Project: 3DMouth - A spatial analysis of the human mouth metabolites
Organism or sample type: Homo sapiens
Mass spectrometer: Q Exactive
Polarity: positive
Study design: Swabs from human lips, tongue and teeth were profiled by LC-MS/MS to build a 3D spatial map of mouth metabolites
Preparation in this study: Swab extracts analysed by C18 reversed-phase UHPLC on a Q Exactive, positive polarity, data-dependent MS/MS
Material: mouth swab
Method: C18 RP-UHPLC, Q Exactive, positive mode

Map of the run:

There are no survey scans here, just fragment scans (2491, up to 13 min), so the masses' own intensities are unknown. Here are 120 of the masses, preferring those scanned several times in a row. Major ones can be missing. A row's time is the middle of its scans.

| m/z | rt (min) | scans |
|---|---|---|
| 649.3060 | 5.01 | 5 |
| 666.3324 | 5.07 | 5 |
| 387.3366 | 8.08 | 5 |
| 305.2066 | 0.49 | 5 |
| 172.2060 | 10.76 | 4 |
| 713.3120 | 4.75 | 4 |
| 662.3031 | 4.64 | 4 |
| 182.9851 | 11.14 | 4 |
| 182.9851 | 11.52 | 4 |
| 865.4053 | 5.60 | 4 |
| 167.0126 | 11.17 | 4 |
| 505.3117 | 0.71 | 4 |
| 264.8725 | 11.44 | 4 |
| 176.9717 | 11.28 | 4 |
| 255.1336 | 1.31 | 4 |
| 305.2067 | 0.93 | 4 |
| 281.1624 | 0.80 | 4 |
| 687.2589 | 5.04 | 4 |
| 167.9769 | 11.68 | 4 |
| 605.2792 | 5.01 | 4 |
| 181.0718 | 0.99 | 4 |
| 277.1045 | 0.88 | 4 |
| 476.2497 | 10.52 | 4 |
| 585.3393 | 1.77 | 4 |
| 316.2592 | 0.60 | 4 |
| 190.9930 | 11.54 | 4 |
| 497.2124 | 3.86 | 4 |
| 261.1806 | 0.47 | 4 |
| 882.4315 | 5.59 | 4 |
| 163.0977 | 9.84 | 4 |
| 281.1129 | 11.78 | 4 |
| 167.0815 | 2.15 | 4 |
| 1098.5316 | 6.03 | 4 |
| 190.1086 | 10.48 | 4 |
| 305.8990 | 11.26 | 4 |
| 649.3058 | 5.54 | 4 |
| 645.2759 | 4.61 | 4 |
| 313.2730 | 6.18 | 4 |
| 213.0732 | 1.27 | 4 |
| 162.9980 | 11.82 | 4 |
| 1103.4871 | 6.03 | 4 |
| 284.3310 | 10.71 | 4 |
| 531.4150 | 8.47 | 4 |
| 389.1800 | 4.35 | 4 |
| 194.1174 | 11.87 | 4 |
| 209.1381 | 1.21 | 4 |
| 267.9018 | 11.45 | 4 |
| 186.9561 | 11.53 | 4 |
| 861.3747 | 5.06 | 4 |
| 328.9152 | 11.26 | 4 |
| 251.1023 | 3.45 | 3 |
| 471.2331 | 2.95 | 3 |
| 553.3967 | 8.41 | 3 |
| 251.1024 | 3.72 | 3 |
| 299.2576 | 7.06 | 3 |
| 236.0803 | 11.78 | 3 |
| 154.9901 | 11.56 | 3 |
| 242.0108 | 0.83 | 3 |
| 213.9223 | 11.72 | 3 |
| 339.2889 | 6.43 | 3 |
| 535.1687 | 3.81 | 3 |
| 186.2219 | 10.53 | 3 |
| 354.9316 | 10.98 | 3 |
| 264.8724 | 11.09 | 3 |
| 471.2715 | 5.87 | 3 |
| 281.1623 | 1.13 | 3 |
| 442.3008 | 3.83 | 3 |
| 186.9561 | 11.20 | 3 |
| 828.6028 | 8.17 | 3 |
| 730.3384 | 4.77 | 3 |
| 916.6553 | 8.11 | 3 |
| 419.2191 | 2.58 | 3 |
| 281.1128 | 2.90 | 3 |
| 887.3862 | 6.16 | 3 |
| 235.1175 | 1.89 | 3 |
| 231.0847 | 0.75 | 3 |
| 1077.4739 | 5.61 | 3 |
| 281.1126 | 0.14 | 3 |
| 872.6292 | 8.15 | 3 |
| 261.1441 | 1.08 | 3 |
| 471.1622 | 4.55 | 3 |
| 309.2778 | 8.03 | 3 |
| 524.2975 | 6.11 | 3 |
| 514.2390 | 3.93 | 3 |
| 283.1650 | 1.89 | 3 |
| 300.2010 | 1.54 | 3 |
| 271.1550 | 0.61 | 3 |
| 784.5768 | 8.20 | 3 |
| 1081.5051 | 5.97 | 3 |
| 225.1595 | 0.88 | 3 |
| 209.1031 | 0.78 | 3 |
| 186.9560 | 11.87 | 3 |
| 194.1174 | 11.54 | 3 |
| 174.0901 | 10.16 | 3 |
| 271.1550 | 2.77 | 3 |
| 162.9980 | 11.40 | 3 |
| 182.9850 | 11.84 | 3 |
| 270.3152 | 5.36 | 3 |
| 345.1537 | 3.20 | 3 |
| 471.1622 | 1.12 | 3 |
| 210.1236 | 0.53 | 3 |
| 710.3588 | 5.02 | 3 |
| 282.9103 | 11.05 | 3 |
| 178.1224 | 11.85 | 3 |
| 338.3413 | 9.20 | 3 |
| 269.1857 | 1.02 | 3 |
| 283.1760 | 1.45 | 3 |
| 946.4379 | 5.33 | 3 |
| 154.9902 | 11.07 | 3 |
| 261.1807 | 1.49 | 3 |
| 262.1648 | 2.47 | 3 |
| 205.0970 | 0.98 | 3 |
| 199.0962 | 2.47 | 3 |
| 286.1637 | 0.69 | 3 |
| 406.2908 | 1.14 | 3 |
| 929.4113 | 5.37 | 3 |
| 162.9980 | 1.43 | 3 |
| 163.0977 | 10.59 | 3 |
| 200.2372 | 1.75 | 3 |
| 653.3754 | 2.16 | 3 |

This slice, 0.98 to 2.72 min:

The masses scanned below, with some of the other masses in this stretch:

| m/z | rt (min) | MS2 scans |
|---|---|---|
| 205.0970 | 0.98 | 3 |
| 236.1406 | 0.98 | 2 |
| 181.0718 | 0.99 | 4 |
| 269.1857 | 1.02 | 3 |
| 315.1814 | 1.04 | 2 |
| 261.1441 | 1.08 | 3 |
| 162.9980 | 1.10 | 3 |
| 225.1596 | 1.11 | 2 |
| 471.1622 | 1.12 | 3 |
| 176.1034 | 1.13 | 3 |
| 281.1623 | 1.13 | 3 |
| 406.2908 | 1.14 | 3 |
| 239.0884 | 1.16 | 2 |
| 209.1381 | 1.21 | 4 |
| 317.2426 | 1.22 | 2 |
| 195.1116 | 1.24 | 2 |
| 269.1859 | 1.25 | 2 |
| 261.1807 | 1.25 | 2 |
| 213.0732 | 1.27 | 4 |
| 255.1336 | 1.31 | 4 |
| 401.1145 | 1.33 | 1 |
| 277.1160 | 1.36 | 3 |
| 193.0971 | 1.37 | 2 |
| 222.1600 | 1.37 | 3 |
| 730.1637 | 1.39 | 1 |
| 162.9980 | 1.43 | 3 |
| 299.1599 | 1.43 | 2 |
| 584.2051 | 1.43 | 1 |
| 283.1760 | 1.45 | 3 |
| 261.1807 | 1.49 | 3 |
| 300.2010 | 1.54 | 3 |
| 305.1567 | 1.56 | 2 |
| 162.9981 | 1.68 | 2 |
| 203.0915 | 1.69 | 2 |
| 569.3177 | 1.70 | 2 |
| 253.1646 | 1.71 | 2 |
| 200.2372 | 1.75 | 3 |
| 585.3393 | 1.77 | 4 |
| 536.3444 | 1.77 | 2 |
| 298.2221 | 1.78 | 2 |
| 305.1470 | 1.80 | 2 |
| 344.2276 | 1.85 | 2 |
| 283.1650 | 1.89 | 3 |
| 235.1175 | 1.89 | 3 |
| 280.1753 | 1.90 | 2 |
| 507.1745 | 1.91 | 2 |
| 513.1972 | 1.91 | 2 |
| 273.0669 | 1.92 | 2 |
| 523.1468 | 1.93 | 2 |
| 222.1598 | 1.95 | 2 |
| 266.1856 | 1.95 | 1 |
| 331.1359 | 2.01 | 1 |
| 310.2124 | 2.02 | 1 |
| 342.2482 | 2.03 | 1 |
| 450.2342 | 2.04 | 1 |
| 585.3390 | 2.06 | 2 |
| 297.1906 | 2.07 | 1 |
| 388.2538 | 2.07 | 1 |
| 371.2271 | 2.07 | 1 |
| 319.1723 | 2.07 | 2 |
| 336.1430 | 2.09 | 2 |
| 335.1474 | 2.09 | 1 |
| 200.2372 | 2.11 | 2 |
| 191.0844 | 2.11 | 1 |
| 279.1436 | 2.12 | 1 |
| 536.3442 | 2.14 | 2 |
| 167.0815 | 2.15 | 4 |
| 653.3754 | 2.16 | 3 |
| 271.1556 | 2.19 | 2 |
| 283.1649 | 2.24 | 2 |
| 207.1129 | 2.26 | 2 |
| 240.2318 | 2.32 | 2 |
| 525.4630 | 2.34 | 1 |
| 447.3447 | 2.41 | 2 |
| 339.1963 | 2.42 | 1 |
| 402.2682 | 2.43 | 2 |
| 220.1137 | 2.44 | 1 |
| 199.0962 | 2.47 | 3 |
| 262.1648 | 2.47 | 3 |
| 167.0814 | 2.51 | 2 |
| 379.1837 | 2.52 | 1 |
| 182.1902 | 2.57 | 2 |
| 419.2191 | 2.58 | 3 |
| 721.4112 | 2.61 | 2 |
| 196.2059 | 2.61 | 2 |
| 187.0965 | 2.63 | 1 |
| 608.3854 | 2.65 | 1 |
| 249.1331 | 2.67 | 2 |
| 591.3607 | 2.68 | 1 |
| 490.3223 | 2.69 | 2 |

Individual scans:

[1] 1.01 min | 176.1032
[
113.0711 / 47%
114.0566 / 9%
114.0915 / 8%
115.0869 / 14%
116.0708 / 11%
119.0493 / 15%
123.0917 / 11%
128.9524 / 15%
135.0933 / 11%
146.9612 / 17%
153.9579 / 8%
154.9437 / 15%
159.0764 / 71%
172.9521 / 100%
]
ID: Composition C6H14N3O3+; not identified further.

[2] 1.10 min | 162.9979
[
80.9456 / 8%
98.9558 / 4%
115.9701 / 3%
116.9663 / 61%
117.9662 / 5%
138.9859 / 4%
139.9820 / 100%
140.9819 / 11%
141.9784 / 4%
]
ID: Likely inorganic or metal-containing ion. Confidence 0.80.

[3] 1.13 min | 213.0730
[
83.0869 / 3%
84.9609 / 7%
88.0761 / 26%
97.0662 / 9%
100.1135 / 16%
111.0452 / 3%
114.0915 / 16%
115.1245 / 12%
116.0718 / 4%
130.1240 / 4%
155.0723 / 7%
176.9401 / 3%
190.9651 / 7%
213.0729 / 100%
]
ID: Tentative composition C8H14NaO5+. A better scan would help confirm this.

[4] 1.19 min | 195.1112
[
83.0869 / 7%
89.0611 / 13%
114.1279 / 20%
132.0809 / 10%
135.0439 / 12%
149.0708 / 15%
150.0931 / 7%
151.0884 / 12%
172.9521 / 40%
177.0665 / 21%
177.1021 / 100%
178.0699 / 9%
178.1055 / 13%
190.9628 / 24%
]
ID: Losses from the precursor: H2O to 177.1021, C2H6O to 149.0708. Low-mass fragments fit 132.0809 C9H10N+, 114.1279 C7H16N+. No confident formula. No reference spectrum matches.

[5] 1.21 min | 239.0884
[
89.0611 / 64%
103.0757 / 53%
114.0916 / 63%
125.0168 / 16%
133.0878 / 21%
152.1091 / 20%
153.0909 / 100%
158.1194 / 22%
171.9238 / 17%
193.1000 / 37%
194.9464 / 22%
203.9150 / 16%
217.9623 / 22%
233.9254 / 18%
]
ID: Low-mass fragments fit 103.0757 C5H11O2+. No confident formula. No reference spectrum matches.

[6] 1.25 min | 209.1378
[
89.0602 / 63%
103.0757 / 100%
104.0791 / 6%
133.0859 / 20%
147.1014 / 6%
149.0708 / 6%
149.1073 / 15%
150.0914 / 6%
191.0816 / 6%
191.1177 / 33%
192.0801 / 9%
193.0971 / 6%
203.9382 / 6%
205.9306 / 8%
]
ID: Likely COCCOCCOCCOCCO (C9H20O5, [M+H]+). Confidence 0.74.
Possible structures for C9H20O5 [M+H]+ (probability): COCCOCCOCCOCCO, p=74%; other, p=26%
Peak assignments: 89.0602 = C4H9O2+; 103.0757 = C5H11O2+; 133.0859 = C6H13O3+ loss of C3H8O2; 147.1014 = C7H15O3+ loss of C2H6O2

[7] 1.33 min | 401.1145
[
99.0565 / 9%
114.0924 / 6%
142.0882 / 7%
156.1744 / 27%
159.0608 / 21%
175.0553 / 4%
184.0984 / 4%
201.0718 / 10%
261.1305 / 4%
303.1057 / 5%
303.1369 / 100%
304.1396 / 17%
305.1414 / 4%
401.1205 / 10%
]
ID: [M+H]+ of C13H25N2O8PS; best candidate, uncertain: S-acetylphosphopantotheine, CC(=O)SCCNC(=O)CCNC(=O)C(O)C(C)(C)COP(=O)(O)O. Confidence 0.65.
Possible structures for C13H25N2O8PS [M+H]+ (probability): S-acetylphosphopantotheine, CC(=O)SCCNC(=O)CCNC(=O)C(O)C(C)(C)COP(=O)(O)O, p=65%; other, p=35%
Peak assignments: 114.0924 = C6H12NO+; 156.1744 = C10H22N+; 303.1369 = C13H23N2O4S+ loss of H3PO4

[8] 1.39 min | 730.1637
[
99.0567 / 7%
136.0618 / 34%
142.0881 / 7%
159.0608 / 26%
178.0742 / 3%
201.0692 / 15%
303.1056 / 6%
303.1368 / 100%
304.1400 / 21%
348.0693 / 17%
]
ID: Likely 3'-dephospho-acetyl-coenzyme A, CC(=O)SCCNC(=O)CCNC(=O)C(O)C(C)(C)COP(=O)(O)OP(=O)(O)OCC1OC(n2cnc3c(N)ncnc32)C(O)C1O (C23H37N7O14P2S, [M+H]+). Confidence 0.71.
Possible structures for C23H37N7O14P2S [M+H]+ (probability): 3'-dephospho-acetyl-coenzyme A, CC(=O)SCCNC(=O)CCNC(=O)C(O)C(C)(C)COP(=O)(O)OP(=O)(O)OCC1OC(n2cnc3c(N)ncnc32)C(O)C1O, p=71%; other, p=29%
Peak assignments: 136.0618 = C5H6N5+ protonated adenine

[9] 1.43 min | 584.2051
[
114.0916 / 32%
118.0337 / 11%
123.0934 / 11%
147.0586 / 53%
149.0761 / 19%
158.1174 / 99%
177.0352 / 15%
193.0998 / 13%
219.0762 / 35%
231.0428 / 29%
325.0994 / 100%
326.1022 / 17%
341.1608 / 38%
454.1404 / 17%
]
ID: C21H38N5O10S2+; most likely C21H37N5O10S2 as [M+H]+. No structure assigned. Confidence 0.84.
Possible structures for C21H37N5O10S2 [M+H]+ (probability): CC(C)(CO)C(O)C(=O)NCCC(=O)NCCSSCC(NC(=O)CCC(N)C(=O)O)C(=O)NCC(=O)O (in silico), p=20%; other, p=80%
Peak assignments: 114.0916 = C6H12NO+; 147.0586 = C5H11N2OS+; 158.1174 = C8H16NO2+; 177.0352 = C8H7N3S+•; 219.0762 = C11H11N2O3+; 454.1404 = C18H24N5O7S+

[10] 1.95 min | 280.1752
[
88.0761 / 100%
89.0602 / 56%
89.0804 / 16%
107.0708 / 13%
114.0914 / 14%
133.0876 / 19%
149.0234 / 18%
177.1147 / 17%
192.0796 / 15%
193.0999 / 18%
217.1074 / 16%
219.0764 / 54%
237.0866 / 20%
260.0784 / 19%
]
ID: Tentative composition C12H26NO6+. A better scan would help confirm this. Confidence 0.74.
Peak assignments: 89.0602 = C4H9O2+; 107.0708 = C4H11O3+; 177.1147 = C11H15NO+•; 217.1074 = C10H17O5+

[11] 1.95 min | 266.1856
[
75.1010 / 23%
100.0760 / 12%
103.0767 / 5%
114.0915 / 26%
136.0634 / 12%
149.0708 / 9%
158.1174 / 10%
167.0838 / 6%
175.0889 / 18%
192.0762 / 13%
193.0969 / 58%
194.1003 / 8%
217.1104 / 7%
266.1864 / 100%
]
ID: Composition C14H24N3O2+; not identified further. A better scan would help confirm this. Confidence 0.96.
Peak assignments: 100.0760 = C5H10NO+; 114.0915 = C6H12NO+; 136.0634 = C7H8N2O+•; 149.0708 = C8H9N2O+; 158.1174 = C8H16NO2+; 193.0969 = C10H13N2O2+ loss of C4H11N; 266.1864 = precursor

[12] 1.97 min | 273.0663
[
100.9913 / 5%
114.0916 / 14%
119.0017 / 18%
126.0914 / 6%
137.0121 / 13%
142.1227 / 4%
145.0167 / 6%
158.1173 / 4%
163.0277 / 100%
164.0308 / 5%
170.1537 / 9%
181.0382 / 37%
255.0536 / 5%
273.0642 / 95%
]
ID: Low-mass fragments fit 114.0916 C6H12NO+. Ranked ion formulas (unconfirmed): C7H18N2O5PS+, score 0.09. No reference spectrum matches.

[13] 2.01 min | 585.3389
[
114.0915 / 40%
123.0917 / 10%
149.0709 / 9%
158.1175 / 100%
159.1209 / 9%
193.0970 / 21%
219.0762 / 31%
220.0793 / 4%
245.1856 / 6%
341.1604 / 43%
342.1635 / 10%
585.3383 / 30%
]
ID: Low-mass fragments fit 123.0917 C7H11N2+. Ranked ion formulas (unconfirmed): C29H49N2O10+, score 0.14. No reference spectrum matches.

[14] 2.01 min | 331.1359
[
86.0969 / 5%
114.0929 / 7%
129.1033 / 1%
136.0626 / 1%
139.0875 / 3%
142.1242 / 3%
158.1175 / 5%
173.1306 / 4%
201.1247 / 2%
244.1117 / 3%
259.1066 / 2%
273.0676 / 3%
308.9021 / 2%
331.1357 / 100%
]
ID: Low-mass fragments fit 129.1033 C6H13N2O+, 86.0969 C5H12N+. Commonly read as 86.0969 (leucine or isoleucine immonium), though other structures fit. No confident formula. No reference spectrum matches.

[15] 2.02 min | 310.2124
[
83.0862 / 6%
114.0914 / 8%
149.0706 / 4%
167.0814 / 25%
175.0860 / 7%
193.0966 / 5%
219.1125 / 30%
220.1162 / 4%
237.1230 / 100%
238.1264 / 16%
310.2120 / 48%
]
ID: Tentative composition C16H28N3O3+. Another ion of the same compound would help confirm this. Confidence 0.54.
Peak assignments: 83.0862 = C6H11+; 114.0914 = C6H12NO+; 167.0814 = C8H11N2O2+; 193.0966 = C10H13N2O2+; 237.1230 = C12H17N2O3+ loss of C4H11N; 310.2120 = precursor

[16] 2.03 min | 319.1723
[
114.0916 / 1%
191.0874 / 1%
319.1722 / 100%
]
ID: Tentative composition C13H28NaO7+. Another ion of the same compound would help confirm this.

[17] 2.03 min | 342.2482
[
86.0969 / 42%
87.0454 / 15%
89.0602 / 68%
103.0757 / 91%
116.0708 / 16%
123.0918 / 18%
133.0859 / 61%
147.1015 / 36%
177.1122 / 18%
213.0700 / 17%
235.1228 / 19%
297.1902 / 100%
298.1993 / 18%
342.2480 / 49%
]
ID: Tentative composition C15H36NO7+. A better scan would help confirm this. Confidence 0.80.
Peak assignments: 89.0602 = C4H9O2+; 103.0757 = C5H11O2+; 133.0859 = C6H13O3+; 147.1015 = C7H15O3+; 177.1122 = C8H17O4+; 297.1902 = C13H29O7+ loss of C2H7N; 342.2480 = precursor

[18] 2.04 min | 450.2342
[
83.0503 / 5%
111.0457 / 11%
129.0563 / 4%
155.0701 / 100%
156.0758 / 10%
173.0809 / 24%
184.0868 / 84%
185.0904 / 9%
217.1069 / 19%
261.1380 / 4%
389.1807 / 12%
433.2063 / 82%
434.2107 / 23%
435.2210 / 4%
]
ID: [M+NH4]+ of C20H32O10; best candidate, uncertain: 1,4,7,14,17,20-hexaoxacyclohexacosane-8,13,21,26-tetrone, O=C1CCCCC(=O)OCCOCCOC(=O)CCCCC(=O)OCCOCCO1. Confidence 0.51. Likely class: Carboxylic acids and derivatives. A better scan would help confirm this.
Possible structures for C20H32O10 [M+NH4]+ (probability): 1,4,7,14,17,20-hexaoxacyclohexacosane-8,13,21,26-tetrone, O=C1CCCCC(=O)OCCOCCOC(=O)CCCCC(=O)OCCOCCO1, p=51%; other, p=49%
Peak assignments: 173.0809 = C8H13O4+; 217.1069 = C10H17O5+; 389.1807 = C18H29O9+ loss of C2H7NO; 433.2063 = C20H33O10+ loss of NH3

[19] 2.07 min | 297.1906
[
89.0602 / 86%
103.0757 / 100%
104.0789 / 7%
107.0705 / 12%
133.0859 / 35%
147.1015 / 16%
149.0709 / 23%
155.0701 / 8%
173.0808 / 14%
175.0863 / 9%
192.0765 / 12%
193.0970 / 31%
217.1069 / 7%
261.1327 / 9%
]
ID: [M+H]+ of C13H28O7; a weak lead is hexaethylene glycol monomethyl ether, COCCOCCOCCOCCOCCOCCO or something close to it. Confidence 0.52.
Possible structures for C13H28O7 [M+H]+ (probability): hexaethylene glycol monomethyl ether, COCCOCCOCCOCCOCCOCCO, p=44%; other, p=56%
Peak assignments: 89.0602 = C4H9O2+; 103.0757 = C5H11O2+; 107.0705 = C4H11O3+; 133.0859 = C6H13O3+; 147.1015 = C7H15O3+; 217.1069 = C10H17O5+

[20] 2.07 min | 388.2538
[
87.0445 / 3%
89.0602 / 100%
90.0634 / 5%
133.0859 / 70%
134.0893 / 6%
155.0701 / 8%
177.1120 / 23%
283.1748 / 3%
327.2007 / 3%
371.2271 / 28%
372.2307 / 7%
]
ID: Likely Octaethylene glycol, OCCOCCOCCOCCOCCOCCOCCOCCO (C16H34O9, [M+NH4]+). Confidence 0.90.
Possible structures for C16H34O9 [M+NH4]+ (probability): Octaethylene glycol, OCCOCCOCCOCCOCCOCCOCCOCCO, p=90%; other, p=10%
Peak assignments: 89.0602 = C4H9O2+; 133.0859 = C6H13O3+; 177.1120 = C8H17O4+; 371.2271 = C16H35O9+ loss of NH3

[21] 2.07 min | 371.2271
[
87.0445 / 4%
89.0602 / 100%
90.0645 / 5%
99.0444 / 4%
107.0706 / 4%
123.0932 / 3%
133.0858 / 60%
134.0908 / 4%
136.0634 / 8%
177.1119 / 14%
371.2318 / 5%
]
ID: Elutes with scan 20, and together they fit one molecule, C16H34O9, as [M+NH4]+ there and [M+H]+ here. Best structure, with high confidence: Octaethylene glycol, OCCOCCOCCOCCOCCOCCOCCOCCO (C16H34O9, [M+H]+). Confidence 0.91.
Possible structures for C16H34O9 [M+H]+ (probability): Octaethylene glycol, OCCOCCOCCOCCOCCOCCOCCOCCO, p=91%; other, p=9%
Peak assignments: 87.0445 = C4H7O2+; 89.0602 = C4H9O2+; 99.0444 = C5H7O2+; 133.0858 = C6H13O3+; 177.1119 = C8H17O4+; 371.2318 = precursor

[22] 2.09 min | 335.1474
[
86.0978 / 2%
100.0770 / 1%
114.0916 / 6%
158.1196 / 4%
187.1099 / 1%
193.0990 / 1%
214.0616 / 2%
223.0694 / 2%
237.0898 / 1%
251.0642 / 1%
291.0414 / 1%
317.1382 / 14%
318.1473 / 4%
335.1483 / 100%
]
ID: Comes out with scan 19, and the two masses fit one molecule, C13H28O7, as [M+H]+ there and [M+K]+ here. Without that clue: Tentative composition C17H20N4NaO2+. Confidence 0.68.
Peak assignments: 114.0916 = C6H12NO+; 187.1099 = C11H16NaO+; 214.0616 = C11H8N3O2+; 317.1382 = C17H18N4NaO+ loss of H2O; 318.1473 = C17H19N4NaO+•; 335.1483 = precursor

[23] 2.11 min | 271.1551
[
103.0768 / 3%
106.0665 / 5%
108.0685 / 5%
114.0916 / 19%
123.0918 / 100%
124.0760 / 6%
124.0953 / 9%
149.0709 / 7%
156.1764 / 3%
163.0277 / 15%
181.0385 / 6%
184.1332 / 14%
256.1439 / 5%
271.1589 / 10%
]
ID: Tentative composition C15H19N4O+. Confidence 0.54.
Possible structures for C15H18N4O [M+H]+ (probability): 1,3-bis(5-amino-2-methylphenyl)urea, Cc1ccc(N)cc1NC(=O)Nc1cc(N)ccc1C, p=23%; 1,3-bis(3-amino-4-methylphenyl)urea, Cc1ccc(NC(=O)Nc2ccc(C)c(N)c2)cc1N, p=7%; other, p=70%
Peak assignments: 114.0916 = C6H12NO+; 123.0918 = C7H11N2+; 124.0760 = C7H10NO+; 149.0709 = C8H9N2O+; 271.1589 = precursor

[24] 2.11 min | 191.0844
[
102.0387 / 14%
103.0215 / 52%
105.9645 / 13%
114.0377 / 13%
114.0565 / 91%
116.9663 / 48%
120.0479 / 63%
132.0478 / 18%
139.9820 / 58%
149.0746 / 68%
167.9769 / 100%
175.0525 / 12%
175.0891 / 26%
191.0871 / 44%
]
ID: Tentative composition C7H15N2O2S+. The call may need more than this one scan.

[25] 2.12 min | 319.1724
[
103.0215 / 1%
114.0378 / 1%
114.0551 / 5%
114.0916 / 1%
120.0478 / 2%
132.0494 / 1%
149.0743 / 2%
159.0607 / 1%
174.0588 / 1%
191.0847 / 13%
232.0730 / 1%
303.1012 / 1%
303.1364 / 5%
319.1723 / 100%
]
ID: Elutes with scan 19, and the two masses fit one molecule, C13H28O7, as [M+H]+ there and [M+Na]+ here. The ion is then C13H28NaO7+.

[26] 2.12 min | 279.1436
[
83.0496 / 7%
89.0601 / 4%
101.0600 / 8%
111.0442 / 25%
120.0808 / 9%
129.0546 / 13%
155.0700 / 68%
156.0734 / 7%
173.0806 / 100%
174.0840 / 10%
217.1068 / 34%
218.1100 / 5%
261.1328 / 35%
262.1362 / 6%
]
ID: [M+H]+ of C12H22O7; a weak lead is O=C(CCCCC(=O)OCCOCCO)OCCO or something close to it. Confidence 0.52.
Possible structures for C12H22O7 [M+H]+ (probability): O=C(CCCCC(=O)OCCOCCO)OCCO, p=27%; 6-[2-[2-(2-hydroxyethoxy)ethoxy]ethoxy]-6-oxohexanoic acid, O=C(O)CCCCC(=O)OCCOCCOCCO, p=3%; other, p=70%
Peak assignments: 83.0496 = C5H7O+; 101.0600 = C5H9O2+; 111.0442 = C6H7O2+; 129.0546 = C6H9O3+; 173.0806 = C8H13O4+; 217.1068 = C10H17O5+ loss of C2H6O2; 261.1328 = C12H21O6+ loss of H2O

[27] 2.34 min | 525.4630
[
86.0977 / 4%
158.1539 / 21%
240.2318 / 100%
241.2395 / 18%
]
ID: Ranked ion formulas (unconfirmed): C31H61N2O4+, score 0.79. The first would be C31H60N2O4 as [M+H]+. Assuming C31H61N2O4+: fragment formulas: 240.2318 C15H30NO+, 158.1539 C9H20NO+. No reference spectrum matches.

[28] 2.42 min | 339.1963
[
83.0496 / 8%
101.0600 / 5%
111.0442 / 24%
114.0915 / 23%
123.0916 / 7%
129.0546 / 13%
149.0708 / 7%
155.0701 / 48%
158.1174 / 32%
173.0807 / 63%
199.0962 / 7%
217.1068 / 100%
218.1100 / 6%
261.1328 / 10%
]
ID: Low-mass fragments fit 123.0916 C7H11N2+, 101.0600 C5H9O2+, 83.0496 C5H7O+. No confident formula. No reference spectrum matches.

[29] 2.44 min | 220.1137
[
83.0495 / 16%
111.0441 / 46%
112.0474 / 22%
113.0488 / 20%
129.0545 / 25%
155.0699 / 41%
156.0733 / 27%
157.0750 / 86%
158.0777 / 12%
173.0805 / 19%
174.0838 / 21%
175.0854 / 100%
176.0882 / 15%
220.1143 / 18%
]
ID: Low-mass fragments fit 83.0495 C5H7O+. No confident formula. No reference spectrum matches.

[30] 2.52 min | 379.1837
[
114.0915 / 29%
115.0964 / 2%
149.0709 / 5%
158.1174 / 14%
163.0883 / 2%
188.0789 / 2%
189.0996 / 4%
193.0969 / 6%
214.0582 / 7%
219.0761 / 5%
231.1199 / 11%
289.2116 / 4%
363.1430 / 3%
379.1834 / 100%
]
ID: Composition C17H28N2NaO6+; not identified further. Another ion of the same compound would help confirm this. Confidence 0.95.
Peak assignments: 114.0915 = C6H12NO+; 149.0709 = C8H9N2O+; 158.1174 = C8H16NO2+; 189.0996 = C9H14N2NaO+; 193.0969 = C10H13N2O2+; 214.0582 = C8H10N2O5+•; 231.1199 = C9H20NaO5+; 379.1834 = precursor

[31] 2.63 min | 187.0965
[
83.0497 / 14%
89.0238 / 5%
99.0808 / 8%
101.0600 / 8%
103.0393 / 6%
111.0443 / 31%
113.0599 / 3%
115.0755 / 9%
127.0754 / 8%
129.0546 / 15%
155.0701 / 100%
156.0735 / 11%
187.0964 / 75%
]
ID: Composition C9H15O4+; not identified further. Confidence 0.99.
Peak assignments: 83.0497 = C5H7O+; 89.0238 = C3H5O3+ loss of C6H10O; 99.0808 = C6H11O+ loss of C3H4O3; 101.0600 = C5H9O2+ loss of C4H6O2; 103.0393 = C4H7O3+ loss of C5H8O; 111.0443 = C6H7O2+ loss of C3H8O2; 115.0755 = C6H11O2+ loss of C3H4O2; 127.0754 = C7H11O2+ loss of C2H4O2; 129.0546 = C6H9O3+ loss of C3H6O; 187.0964 = precursor

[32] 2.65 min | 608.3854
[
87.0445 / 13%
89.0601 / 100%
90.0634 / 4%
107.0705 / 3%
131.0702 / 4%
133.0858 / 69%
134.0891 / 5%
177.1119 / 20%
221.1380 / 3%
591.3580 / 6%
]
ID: Neutral formula C26H54O14 ([M+NH4]+); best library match HO-PEG13-OH, SMILES OCCOCCOCCOCCOCCOCCOCCOCCOCCOCCOCCOCCOCCO.
Peak assignments: 87.0445 = C4H7O2+; 89.0601 = C4H9O2+; 133.0858 = C6H13O3+; 177.1119 = C8H17O4+; 221.1380 = C10H21O5+

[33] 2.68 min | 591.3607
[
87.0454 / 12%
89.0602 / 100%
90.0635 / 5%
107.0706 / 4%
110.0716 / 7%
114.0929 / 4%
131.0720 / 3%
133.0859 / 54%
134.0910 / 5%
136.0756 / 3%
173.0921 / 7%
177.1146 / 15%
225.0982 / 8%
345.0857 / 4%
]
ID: Appears at about the same time as scan 32, and the two masses fit one molecule, C26H54O14, as [M+NH4]+ there and [M+H]+ here. Without that clue: Low-mass fragments fit 173.0921 C7H13N2O3+, 89.0602 C4H9O2+. Commonly read as 89.0602 (polyethylene glycol unit), though other structures fit. No confident formula. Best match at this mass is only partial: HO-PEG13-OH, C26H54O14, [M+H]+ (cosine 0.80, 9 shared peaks).

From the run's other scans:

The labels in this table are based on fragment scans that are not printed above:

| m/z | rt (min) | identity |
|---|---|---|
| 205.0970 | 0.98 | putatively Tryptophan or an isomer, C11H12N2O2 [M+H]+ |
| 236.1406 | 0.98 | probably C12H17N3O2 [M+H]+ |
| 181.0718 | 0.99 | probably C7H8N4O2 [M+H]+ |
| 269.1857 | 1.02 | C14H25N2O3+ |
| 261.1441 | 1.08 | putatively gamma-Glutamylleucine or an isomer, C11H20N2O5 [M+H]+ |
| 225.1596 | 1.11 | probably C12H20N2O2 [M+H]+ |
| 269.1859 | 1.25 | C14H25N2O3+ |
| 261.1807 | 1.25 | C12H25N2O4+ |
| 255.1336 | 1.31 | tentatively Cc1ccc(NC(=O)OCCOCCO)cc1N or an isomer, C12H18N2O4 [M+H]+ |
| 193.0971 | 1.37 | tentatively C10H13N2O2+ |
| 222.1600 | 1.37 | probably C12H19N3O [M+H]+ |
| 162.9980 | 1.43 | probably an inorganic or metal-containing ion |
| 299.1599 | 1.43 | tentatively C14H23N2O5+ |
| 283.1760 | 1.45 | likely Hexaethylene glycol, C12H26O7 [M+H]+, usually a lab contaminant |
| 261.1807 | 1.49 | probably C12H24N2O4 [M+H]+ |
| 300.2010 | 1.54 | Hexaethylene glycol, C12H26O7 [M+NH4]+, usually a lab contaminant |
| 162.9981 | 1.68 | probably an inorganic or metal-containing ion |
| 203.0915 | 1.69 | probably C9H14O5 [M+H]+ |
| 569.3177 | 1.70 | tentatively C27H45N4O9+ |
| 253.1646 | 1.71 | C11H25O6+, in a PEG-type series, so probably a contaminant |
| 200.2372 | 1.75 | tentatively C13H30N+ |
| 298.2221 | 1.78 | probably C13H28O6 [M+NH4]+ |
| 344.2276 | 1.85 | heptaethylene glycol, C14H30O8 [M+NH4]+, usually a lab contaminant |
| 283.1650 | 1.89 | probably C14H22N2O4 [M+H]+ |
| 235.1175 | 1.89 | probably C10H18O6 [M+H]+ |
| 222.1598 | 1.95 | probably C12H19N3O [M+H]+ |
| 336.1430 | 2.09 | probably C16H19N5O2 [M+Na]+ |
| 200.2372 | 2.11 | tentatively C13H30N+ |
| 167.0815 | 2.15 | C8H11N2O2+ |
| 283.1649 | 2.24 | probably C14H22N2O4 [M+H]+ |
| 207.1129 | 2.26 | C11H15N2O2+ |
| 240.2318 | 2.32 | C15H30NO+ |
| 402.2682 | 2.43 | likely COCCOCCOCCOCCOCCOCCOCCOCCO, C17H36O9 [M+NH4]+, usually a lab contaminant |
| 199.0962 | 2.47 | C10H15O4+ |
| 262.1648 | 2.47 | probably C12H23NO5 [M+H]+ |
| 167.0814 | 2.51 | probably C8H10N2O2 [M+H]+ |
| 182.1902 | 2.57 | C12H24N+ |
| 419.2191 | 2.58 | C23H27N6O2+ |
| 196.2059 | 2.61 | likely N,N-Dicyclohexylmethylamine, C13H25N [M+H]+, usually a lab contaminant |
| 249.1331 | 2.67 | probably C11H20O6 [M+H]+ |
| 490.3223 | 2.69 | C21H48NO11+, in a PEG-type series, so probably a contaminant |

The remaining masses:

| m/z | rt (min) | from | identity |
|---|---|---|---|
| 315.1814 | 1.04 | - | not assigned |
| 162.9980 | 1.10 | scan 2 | probably an inorganic or metal-containing ion |
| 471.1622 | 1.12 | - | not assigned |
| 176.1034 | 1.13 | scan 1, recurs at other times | probably C6H14N3O3+ (perhaps background, or a peak's tail) |
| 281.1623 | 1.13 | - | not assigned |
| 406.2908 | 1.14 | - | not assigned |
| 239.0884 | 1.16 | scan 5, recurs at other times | not assigned (perhaps background, or a peak's tail) |
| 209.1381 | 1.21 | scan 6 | likely COCCOCCOCCOCCO, C9H20O5 [M+H]+, usually a lab contaminant |
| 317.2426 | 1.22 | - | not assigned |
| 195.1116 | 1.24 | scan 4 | not assigned |
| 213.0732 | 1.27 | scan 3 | tentatively C8H14NaO5+ |
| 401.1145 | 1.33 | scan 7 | tentatively S-acetylphosphopantotheine, C13H25N2O8PS [M+H]+ |
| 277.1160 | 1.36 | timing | probably [M+Na]+ of the molecule that gives 255.1336 (tentatively Cc1ccc(NC(=O)OCCOCCO)cc1N or an isomer) |
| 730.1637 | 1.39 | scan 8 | likely 3'-dephospho-acetyl-coenzyme A, C23H37N7O14P2S [M+H]+ |
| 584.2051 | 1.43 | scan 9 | probably C21H37N5O10S2 [M+H]+ |
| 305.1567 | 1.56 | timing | probably [M+Na]+ of the molecule that gives 300.2010 (Hexaethylene glycol), usually a lab contaminant |
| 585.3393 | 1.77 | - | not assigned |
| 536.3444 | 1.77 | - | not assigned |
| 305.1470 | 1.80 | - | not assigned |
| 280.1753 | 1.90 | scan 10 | tentatively C12H26NO6+ |
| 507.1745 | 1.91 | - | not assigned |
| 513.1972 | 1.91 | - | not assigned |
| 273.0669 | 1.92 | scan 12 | not assigned |
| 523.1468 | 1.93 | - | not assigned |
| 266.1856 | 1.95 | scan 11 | probably C14H24N3O2+ |
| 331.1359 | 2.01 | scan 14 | not assigned |
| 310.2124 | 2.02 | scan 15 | tentatively C16H28N3O3+ |
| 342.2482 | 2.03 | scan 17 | tentatively C15H36NO7+ |
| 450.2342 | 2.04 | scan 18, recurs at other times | tentatively 1,4,7,14,17,20-hexaoxacyclohexacosane-8,13,21,26-tetrone, C20H32O10 [M+NH4]+, usually a lab contaminant (perhaps background, or a peak's tail) |
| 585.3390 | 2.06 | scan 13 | not assigned |
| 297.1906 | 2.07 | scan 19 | tentatively hexaethylene glycol monomethyl ether or an isomer, C13H28O7 [M+H]+, usually a lab contaminant |
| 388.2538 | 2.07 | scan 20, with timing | probably [M+NH4]+ of the molecule that gives 371.2271 (Octaethylene glycol), usually a lab contaminant |
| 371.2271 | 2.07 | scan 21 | Octaethylene glycol, C16H34O9 [M+H]+, usually a lab contaminant |
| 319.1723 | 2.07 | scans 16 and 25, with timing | probably [M+Na]+ of the molecule that gives 297.1906 (tentatively hexaethylene glycol monomethyl ether or an isomer), usually a lab contaminant |
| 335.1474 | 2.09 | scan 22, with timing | tentatively C17H20N4NaO2+, though it may just be [M+K]+ of the molecule that gives 297.1906 (tentatively hexaethylene glycol monomethyl ether or an isomer), usually a lab contaminant |
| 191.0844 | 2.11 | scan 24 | tentatively C7H15N2O2S+ |
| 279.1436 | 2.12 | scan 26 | tentatively O=C(CCCCC(=O)OCCOCCO)OCCO or an isomer, C12H22O7 [M+H]+, usually a lab contaminant |
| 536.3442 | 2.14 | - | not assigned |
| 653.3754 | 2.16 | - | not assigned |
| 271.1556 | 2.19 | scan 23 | tentatively C15H19N4O+ |
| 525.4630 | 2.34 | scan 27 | not assigned |
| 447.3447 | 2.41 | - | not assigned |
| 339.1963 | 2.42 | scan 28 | not assigned |
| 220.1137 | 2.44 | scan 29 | not assigned |
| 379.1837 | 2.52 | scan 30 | probably C17H28N2NaO6+ |
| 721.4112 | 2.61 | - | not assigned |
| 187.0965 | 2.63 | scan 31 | C9H15O4+ |
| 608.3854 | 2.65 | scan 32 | putatively HO-PEG13-OH, C26H54O14 [M+NH4]+, usually a lab contaminant |
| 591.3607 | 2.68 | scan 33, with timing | probably [M+H]+ of the molecule that gives 608.3854 (putatively HO-PEG13-OH), usually a lab contaminant |

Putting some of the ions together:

- At 1.31 min, 2 masses probably come from one molecule, tentatively Cc1ccc(NC(=O)OCCOCCO)cc1N or an isomer (C12H18N2O4): 255.1336 [M+H]+ and 277.1160 [M+Na]+.
- At 1.54 min, 2 masses probably come from one molecule, Hexaethylene glycol (C12H26O7), usually a lab contaminant: 300.2010 [M+NH4]+ and 305.1567 [M+Na]+.
- At 2.07 min, 2 masses probably come from one molecule, tentatively hexaethylene glycol monomethyl ether or an isomer (C13H28O7), usually a lab contaminant: 297.1906 [M+H]+ and 319.1723 [M+Na]+.
- At 2.07 min, 2 masses probably come from one molecule, Octaethylene glycol (C16H34O9), usually a lab contaminant: 371.2271 [M+H]+ and 388.2538 [M+NH4]+.
- At 2.65 min, 2 masses probably come from one molecule, putatively HO-PEG13-OH (C26H54O14), usually a lab contaminant: 608.3854 [M+NH4]+ and 591.3607 [M+H]+.